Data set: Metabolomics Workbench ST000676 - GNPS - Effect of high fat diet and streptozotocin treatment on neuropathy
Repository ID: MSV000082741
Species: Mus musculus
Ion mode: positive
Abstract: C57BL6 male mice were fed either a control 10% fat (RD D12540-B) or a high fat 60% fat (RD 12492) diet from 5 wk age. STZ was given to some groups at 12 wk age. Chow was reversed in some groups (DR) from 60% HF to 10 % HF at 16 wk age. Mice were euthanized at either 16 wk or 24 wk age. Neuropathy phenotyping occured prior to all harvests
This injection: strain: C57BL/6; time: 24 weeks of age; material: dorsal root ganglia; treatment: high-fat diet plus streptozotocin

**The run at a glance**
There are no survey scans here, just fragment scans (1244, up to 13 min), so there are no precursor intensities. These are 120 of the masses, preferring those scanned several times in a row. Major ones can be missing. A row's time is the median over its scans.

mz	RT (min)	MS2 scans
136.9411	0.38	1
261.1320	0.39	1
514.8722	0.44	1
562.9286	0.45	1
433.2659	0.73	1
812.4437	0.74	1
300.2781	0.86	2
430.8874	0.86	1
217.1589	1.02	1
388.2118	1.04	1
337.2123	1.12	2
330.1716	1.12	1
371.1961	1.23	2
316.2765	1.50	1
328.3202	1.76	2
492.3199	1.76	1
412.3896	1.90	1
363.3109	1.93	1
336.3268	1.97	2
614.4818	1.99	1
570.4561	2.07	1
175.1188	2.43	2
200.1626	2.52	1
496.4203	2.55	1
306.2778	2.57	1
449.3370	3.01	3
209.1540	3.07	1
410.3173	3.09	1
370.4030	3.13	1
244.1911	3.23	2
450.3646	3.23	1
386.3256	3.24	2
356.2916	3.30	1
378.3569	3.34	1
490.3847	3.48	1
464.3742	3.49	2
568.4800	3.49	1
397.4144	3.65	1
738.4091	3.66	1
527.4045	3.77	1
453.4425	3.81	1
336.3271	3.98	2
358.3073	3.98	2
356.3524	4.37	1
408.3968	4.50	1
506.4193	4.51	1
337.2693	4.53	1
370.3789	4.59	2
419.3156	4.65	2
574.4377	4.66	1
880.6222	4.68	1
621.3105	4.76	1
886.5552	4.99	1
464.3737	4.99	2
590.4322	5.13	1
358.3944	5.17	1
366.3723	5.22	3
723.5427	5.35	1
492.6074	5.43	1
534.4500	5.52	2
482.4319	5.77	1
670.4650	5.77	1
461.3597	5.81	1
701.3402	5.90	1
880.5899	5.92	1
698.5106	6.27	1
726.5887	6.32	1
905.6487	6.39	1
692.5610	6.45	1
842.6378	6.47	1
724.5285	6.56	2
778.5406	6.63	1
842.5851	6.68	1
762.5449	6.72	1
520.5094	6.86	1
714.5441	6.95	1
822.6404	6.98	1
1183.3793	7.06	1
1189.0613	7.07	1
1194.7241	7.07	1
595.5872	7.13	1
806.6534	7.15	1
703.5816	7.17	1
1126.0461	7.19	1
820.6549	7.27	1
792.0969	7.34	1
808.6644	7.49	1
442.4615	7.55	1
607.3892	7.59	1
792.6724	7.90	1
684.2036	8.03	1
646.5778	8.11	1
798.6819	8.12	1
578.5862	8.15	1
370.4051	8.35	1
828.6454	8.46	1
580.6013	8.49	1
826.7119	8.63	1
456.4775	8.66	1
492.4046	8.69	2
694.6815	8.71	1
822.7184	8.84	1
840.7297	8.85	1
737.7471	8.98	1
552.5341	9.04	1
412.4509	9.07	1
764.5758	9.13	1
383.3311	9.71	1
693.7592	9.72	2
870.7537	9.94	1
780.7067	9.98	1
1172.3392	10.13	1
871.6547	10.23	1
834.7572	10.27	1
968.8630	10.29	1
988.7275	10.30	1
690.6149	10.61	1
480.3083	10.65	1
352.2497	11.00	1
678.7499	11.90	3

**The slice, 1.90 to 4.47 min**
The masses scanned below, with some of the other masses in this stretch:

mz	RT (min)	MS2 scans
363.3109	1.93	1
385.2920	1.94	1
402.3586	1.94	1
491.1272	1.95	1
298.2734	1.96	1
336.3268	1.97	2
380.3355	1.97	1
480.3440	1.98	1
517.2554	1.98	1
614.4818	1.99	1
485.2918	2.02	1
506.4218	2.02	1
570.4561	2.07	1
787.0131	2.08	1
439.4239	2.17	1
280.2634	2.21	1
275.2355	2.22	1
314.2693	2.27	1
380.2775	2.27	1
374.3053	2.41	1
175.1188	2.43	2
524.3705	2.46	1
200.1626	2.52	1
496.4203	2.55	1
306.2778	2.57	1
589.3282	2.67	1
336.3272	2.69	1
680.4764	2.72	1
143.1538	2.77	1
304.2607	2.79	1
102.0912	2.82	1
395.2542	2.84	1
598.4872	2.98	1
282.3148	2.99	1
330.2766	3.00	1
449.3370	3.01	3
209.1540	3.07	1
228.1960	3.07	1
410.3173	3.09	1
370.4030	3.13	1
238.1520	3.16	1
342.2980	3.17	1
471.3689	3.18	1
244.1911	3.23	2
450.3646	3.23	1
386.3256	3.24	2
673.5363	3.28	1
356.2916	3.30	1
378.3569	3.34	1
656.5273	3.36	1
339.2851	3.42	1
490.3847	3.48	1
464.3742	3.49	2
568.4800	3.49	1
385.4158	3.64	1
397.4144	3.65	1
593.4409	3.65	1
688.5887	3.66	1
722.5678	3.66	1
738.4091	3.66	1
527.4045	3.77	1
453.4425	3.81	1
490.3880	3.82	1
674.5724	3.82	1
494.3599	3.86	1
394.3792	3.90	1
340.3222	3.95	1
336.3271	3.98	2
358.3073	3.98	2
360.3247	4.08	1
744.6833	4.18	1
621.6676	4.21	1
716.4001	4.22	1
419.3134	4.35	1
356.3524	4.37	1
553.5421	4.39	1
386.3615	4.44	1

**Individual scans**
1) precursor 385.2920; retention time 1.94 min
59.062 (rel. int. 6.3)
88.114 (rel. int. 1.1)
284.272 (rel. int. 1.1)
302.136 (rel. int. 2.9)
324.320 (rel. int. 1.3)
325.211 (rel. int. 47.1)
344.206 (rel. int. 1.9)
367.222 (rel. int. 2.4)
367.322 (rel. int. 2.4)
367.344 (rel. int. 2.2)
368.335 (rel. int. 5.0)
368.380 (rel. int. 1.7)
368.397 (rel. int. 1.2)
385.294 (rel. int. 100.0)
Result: Tentative composition C20H42NaO5+. This ion alone may not settle the call.

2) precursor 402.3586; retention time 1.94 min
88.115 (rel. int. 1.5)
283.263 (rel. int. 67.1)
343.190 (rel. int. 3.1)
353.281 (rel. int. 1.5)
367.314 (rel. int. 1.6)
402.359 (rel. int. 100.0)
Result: Tentative composition C23H48NO4+. This scan alone may not settle the call. Confidence 0.81.
Peaks:
  402.359: C23H48NO4+ (precursor)
  283.263: C18H35O2+

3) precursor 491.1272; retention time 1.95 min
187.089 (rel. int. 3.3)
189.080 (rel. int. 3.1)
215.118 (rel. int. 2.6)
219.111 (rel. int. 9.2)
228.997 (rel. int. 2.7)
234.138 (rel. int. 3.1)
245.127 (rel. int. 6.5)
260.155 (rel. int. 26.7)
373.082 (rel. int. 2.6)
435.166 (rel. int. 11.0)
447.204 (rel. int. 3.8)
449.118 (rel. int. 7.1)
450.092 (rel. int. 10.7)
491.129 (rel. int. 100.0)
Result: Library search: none. Formula: undetermined. Losses from the precursor: C2H2O to 449.118.

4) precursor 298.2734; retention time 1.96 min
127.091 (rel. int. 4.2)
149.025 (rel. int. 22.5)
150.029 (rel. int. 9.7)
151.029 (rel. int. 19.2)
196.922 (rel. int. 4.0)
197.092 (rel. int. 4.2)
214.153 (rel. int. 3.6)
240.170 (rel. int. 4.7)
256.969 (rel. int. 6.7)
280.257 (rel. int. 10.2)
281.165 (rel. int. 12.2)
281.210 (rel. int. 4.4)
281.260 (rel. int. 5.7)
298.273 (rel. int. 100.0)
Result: Tentative composition C18H36NO2+.

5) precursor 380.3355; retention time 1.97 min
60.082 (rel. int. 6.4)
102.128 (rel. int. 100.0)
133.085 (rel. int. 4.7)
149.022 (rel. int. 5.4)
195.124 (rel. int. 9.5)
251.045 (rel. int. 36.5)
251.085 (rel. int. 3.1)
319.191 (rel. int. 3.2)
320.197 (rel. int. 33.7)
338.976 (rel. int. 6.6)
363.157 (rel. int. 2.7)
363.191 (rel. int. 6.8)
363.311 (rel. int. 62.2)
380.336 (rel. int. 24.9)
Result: Composition C20H46NO5+; not identified further. Confidence 0.96. Class: Organooxygen compounds. This scan alone may not settle the call.
Peaks:
  380.336: C20H46NO5+ (precursor)
  363.311: C20H43O5+
  195.124: C8H19O5+

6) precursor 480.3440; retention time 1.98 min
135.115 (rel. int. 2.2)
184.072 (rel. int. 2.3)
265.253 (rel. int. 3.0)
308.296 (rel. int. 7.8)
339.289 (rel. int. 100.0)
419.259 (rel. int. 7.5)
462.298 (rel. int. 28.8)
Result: Tentative composition C24H51NO6P+. Confidence 0.57.
Peaks:
  339.289: C21H39O3+
  308.296: C20H38NO+

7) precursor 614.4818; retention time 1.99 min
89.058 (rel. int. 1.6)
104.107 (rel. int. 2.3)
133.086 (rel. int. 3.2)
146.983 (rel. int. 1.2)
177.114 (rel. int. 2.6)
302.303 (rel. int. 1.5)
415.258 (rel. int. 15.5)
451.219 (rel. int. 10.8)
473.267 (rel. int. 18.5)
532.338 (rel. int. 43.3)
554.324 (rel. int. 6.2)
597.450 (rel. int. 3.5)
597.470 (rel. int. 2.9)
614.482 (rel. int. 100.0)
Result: Tentative composition C31H68NO10+. This scan alone may not settle the call.

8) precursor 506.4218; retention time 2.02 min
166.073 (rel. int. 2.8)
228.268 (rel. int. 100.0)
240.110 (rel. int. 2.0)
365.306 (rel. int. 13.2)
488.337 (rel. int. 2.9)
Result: Tentative composition C31H56NO4+. This scan alone may not settle the call. Confidence 0.62.
Peaks:
  365.306: C23H41O3+
  228.268: C15H34N+

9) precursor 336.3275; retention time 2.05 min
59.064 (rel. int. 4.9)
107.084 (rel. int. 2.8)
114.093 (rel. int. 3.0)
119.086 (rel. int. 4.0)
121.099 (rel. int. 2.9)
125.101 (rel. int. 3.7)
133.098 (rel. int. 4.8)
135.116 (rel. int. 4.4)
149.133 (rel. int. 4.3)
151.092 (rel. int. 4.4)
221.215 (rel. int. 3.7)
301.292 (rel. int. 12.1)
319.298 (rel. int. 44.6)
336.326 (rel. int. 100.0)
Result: Tentative composition C22H42NO+. This scan alone may not settle the call. Confidence 0.77.
Peaks:
  336.326: C22H42NO+ (precursor)
  319.298: C22H39O+
  149.133: C11H17+
  119.086: C9H11+

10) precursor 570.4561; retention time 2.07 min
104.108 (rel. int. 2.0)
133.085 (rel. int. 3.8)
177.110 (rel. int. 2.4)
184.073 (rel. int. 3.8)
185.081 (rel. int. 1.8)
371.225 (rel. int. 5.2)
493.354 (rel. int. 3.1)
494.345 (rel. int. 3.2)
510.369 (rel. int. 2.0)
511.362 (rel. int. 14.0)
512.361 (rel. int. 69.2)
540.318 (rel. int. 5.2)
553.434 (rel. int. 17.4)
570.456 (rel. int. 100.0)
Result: Ion C29H64NO9+, likely [M+NH4]+ of C29H60O9; structure open.

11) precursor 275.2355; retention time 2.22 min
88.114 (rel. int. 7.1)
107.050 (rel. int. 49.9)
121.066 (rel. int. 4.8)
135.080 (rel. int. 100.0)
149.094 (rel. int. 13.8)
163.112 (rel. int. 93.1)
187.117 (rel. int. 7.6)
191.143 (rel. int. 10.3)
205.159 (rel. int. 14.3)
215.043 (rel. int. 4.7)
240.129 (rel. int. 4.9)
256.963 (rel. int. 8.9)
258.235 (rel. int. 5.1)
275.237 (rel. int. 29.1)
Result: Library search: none. Candidate ion formulas, none certain: C19H31O+ 0.54. Under C19H31O+: peaks explained: 205.159 C14H21O+, 191.143 C13H19O+, 163.112 C11H15O+, 135.080 C9H11O+, 107.050 C7H7O+.

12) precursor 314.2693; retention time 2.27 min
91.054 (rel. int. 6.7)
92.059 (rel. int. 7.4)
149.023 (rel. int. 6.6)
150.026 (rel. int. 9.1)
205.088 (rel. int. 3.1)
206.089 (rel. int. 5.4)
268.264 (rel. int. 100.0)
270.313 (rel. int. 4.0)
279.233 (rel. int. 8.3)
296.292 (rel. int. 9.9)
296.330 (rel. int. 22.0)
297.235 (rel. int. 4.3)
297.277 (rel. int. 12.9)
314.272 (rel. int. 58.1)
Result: Ion C18H36NO3+, likely [M+H]+ of C18H35NO3; structure open. Confidence 0.80.
Peaks:
  314.272: C18H36NO3+ (precursor)
  279.233: C18H31O2+
  268.264: C17H34NO+
  91.054: C7H7+

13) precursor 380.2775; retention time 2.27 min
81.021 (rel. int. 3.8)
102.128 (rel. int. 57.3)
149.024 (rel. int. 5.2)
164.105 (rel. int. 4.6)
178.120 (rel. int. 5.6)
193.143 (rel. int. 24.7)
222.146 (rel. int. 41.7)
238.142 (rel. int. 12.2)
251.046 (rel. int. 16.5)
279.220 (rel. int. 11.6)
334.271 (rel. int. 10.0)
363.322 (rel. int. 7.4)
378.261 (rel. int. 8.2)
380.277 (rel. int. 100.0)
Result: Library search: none. Formula: undetermined. Losses from the precursor: CH2O2 to 334.271. By mass alone: 102.128 C6H16N+.

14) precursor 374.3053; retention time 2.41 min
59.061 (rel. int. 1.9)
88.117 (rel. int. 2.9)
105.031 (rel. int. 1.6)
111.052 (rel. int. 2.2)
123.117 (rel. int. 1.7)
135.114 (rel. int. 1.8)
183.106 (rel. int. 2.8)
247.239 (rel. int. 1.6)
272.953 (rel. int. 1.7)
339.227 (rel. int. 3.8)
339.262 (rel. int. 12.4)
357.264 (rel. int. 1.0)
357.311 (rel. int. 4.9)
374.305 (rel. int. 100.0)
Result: Tentative composition C22H41NNaO2+. This ion alone may not settle the call.

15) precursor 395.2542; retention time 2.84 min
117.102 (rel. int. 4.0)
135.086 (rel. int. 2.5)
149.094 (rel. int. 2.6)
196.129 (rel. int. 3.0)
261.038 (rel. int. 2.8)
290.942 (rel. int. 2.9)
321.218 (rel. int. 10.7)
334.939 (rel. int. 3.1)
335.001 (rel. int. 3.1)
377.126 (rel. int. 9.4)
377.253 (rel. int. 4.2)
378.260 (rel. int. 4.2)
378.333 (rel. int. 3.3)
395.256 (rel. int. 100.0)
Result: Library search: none. Formula: undetermined. By mass alone: 117.102 C5H13N2O+.

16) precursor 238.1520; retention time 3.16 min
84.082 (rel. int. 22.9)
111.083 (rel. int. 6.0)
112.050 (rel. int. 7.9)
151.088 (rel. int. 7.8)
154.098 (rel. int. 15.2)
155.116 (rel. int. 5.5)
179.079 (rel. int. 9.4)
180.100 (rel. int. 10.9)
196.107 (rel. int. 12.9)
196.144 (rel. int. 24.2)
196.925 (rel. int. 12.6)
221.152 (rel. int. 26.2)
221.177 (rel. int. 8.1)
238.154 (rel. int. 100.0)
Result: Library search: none. Formula: undetermined. Losses from the precursor: C3H9N to 179.079.

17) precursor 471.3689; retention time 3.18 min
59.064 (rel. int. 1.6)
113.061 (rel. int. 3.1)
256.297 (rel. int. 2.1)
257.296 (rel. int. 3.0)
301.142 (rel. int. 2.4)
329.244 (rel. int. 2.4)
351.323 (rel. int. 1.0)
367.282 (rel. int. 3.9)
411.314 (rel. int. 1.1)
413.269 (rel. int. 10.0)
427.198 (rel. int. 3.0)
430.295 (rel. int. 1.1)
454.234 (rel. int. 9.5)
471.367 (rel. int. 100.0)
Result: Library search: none. Formula: undetermined. By mass alone: 113.061 C6H9O2+.

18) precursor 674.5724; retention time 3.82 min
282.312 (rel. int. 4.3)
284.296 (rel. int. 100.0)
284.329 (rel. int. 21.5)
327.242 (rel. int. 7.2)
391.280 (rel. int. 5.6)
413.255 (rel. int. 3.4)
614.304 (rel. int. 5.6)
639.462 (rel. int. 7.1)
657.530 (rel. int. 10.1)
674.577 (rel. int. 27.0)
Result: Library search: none. Candidate ion formulas, none certain: C42H76NO5+ 0.30.

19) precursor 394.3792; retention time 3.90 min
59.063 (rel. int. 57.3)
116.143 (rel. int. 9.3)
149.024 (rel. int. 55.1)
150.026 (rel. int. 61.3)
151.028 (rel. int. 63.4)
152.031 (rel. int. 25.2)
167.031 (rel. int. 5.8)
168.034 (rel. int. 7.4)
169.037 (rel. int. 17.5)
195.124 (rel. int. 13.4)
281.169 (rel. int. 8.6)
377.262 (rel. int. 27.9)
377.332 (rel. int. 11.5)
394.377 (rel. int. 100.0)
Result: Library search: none. Formula: undetermined. By mass alone: 116.143 C7H18N+.

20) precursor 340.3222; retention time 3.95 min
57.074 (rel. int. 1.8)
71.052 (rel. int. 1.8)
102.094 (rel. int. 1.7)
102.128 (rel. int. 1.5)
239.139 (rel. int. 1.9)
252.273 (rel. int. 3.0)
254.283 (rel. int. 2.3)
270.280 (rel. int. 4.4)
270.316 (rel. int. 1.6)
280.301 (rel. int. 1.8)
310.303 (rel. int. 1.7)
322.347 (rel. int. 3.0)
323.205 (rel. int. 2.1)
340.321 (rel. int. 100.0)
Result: Tentative composition C21H42NO2+. This scan alone may not settle the call.

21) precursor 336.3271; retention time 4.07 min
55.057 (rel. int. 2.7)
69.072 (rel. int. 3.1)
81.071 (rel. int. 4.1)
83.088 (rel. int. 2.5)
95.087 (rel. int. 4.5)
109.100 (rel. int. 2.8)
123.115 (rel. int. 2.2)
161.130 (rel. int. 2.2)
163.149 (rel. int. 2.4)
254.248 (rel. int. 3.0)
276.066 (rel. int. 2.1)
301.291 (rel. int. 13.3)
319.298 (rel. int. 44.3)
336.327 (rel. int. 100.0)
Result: Composition C22H42NO+; not identified further. This scan alone may not settle the call. Confidence 0.94.
Peaks:
  336.327: C22H42NO+ (precursor)
  319.298: C22H39O+
  301.291: C22H37+
  254.248: C16H32NO+
  163.149: C12H19+

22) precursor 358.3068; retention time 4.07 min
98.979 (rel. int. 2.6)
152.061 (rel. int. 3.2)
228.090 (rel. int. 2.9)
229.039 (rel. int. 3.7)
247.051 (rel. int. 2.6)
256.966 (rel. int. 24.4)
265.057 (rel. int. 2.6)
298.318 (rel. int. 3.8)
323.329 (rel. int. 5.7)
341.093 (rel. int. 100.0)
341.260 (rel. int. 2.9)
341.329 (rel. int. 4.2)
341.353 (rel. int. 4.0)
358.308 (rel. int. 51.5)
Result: Tentative composition C22H41NNaO+. This ion alone may not settle the call. Some main peaks are unassigned, so the spectrum may be mixed.

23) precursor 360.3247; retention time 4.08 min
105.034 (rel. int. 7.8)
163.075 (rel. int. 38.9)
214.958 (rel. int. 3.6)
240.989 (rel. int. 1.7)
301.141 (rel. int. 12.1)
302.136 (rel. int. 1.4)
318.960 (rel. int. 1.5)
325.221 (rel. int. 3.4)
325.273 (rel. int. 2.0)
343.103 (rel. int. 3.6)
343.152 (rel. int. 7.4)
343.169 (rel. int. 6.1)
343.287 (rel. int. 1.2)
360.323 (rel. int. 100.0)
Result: Composition C22H43NNaO+; not identified further. This ion alone may not settle the call.

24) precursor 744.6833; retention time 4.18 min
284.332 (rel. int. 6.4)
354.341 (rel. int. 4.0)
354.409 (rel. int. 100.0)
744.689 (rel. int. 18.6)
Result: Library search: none. Candidate ion formulas, none certain: C48H90NO4+ 0.27.

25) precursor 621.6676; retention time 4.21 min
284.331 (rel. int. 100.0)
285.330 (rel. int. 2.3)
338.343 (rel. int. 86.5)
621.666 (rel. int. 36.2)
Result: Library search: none. Candidate ion formulas, none certain: C41H85N2O+ 0.70. Top candidate: [M+H]+ of C41H84N2O. Under C41H85N2O+: assigned ions: 338.343 C22H44NO+, 284.331 C19H42N+.

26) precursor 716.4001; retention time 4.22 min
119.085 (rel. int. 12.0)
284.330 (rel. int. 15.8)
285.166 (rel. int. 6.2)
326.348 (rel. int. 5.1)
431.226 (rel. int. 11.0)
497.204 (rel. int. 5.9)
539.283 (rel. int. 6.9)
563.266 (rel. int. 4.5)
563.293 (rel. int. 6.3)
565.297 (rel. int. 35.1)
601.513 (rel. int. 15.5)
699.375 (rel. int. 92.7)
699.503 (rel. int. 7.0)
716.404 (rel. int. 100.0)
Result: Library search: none. Candidate ion formulas, none certain: C46H52F2N3O2+ 0.13; C43H53F3N3O3+ 0.09. Losses from the precursor: NH3 to 699.375. By mass alone: 119.085 C9H11+.

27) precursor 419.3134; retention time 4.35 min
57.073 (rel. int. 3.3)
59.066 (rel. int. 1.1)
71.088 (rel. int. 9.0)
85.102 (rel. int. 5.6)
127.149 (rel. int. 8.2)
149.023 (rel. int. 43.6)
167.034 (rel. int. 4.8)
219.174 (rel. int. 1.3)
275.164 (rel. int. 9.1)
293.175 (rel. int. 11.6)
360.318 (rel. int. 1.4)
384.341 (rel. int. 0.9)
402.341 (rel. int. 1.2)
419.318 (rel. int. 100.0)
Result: Likely Diisononyl phthalate, CC(C)CCCCCCOC(=O)c1ccccc1C(=O)OCCCCCCC(C)C or a close isomer (C26H42O4, [M+H]+). Confidence 0.76. Class: Benzene and substituted derivatives.
Peaks:
  419.318: C26H43O4+ (precursor)
  293.175: C17H25O4+
  275.164: C17H23O3+
  167.034: C8H7O4+
  149.023: C8H5O3+
  127.149: C9H19+
  85.102: C6H13+

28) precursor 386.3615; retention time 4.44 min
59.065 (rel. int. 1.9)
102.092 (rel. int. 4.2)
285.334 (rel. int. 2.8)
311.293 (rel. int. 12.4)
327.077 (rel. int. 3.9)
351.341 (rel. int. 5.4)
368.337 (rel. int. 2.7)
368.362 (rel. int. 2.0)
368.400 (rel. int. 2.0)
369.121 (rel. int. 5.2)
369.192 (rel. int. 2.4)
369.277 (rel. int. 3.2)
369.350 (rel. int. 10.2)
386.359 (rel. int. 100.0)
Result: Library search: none. Formula: undetermined. By mass alone: 102.092 C5H12NO+.

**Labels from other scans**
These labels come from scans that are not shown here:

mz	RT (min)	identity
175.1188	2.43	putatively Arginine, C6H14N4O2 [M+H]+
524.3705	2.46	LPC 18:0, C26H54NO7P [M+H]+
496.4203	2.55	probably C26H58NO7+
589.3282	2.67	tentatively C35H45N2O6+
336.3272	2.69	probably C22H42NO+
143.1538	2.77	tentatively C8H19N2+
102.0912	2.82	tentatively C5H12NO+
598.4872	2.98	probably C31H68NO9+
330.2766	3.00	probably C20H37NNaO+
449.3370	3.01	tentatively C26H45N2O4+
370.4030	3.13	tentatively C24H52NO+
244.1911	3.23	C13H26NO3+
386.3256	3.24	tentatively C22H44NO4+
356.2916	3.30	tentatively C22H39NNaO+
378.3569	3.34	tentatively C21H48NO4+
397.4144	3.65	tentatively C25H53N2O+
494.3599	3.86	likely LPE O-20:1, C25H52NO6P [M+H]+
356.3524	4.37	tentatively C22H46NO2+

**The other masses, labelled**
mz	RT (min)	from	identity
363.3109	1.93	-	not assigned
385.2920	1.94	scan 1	tentatively C20H42NaO5+
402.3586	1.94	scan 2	tentatively C23H48NO4+
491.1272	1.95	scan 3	not assigned
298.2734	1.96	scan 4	tentatively C18H36NO2+
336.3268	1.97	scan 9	tentatively C22H42NO+
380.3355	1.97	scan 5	probably C20H46NO5+
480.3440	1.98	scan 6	tentatively C24H51NO6P+
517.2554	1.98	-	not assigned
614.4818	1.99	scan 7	tentatively C31H68NO10+
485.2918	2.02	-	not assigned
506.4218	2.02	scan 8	tentatively C31H56NO4+
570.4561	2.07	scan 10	probably C29H60O9 [M+NH4]+
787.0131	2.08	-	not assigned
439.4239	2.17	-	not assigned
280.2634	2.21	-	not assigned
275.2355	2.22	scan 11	not assigned
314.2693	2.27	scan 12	probably C18H35NO3 [M+H]+
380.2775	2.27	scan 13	not assigned
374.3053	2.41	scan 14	tentatively C22H41NNaO2+
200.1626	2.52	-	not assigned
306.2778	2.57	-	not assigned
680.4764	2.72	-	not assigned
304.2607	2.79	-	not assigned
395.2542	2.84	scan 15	not assigned
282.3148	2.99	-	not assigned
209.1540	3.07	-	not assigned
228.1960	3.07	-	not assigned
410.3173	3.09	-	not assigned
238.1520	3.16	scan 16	not assigned
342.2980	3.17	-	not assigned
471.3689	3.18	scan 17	not assigned
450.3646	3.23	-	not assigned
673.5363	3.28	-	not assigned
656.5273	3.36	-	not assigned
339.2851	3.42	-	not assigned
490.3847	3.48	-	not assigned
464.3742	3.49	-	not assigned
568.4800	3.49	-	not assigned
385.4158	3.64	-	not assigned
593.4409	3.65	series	likely a PEG-type polymer or detergent, one of a series 44.026 Da apart in neutral mass
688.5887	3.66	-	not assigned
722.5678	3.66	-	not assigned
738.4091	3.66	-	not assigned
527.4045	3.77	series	likely a PEG-type polymer or detergent, one of a series 44.026 Da apart in neutral mass
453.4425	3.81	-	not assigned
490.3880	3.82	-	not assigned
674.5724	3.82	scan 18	not assigned
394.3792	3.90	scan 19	not assigned
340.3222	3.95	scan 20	tentatively C21H42NO2+
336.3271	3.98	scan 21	probably C22H42NO+
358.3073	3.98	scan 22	tentatively C22H41NNaO+ (the spectrum may be mixed)
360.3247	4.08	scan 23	probably C22H43NNaO+
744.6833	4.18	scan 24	not assigned
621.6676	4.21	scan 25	not assigned
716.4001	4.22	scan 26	not assigned
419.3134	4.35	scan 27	likely Diisononyl phthalate or an isomer, C26H42O4 [M+H]+, usually a lab contaminant
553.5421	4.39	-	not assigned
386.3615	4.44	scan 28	not assigned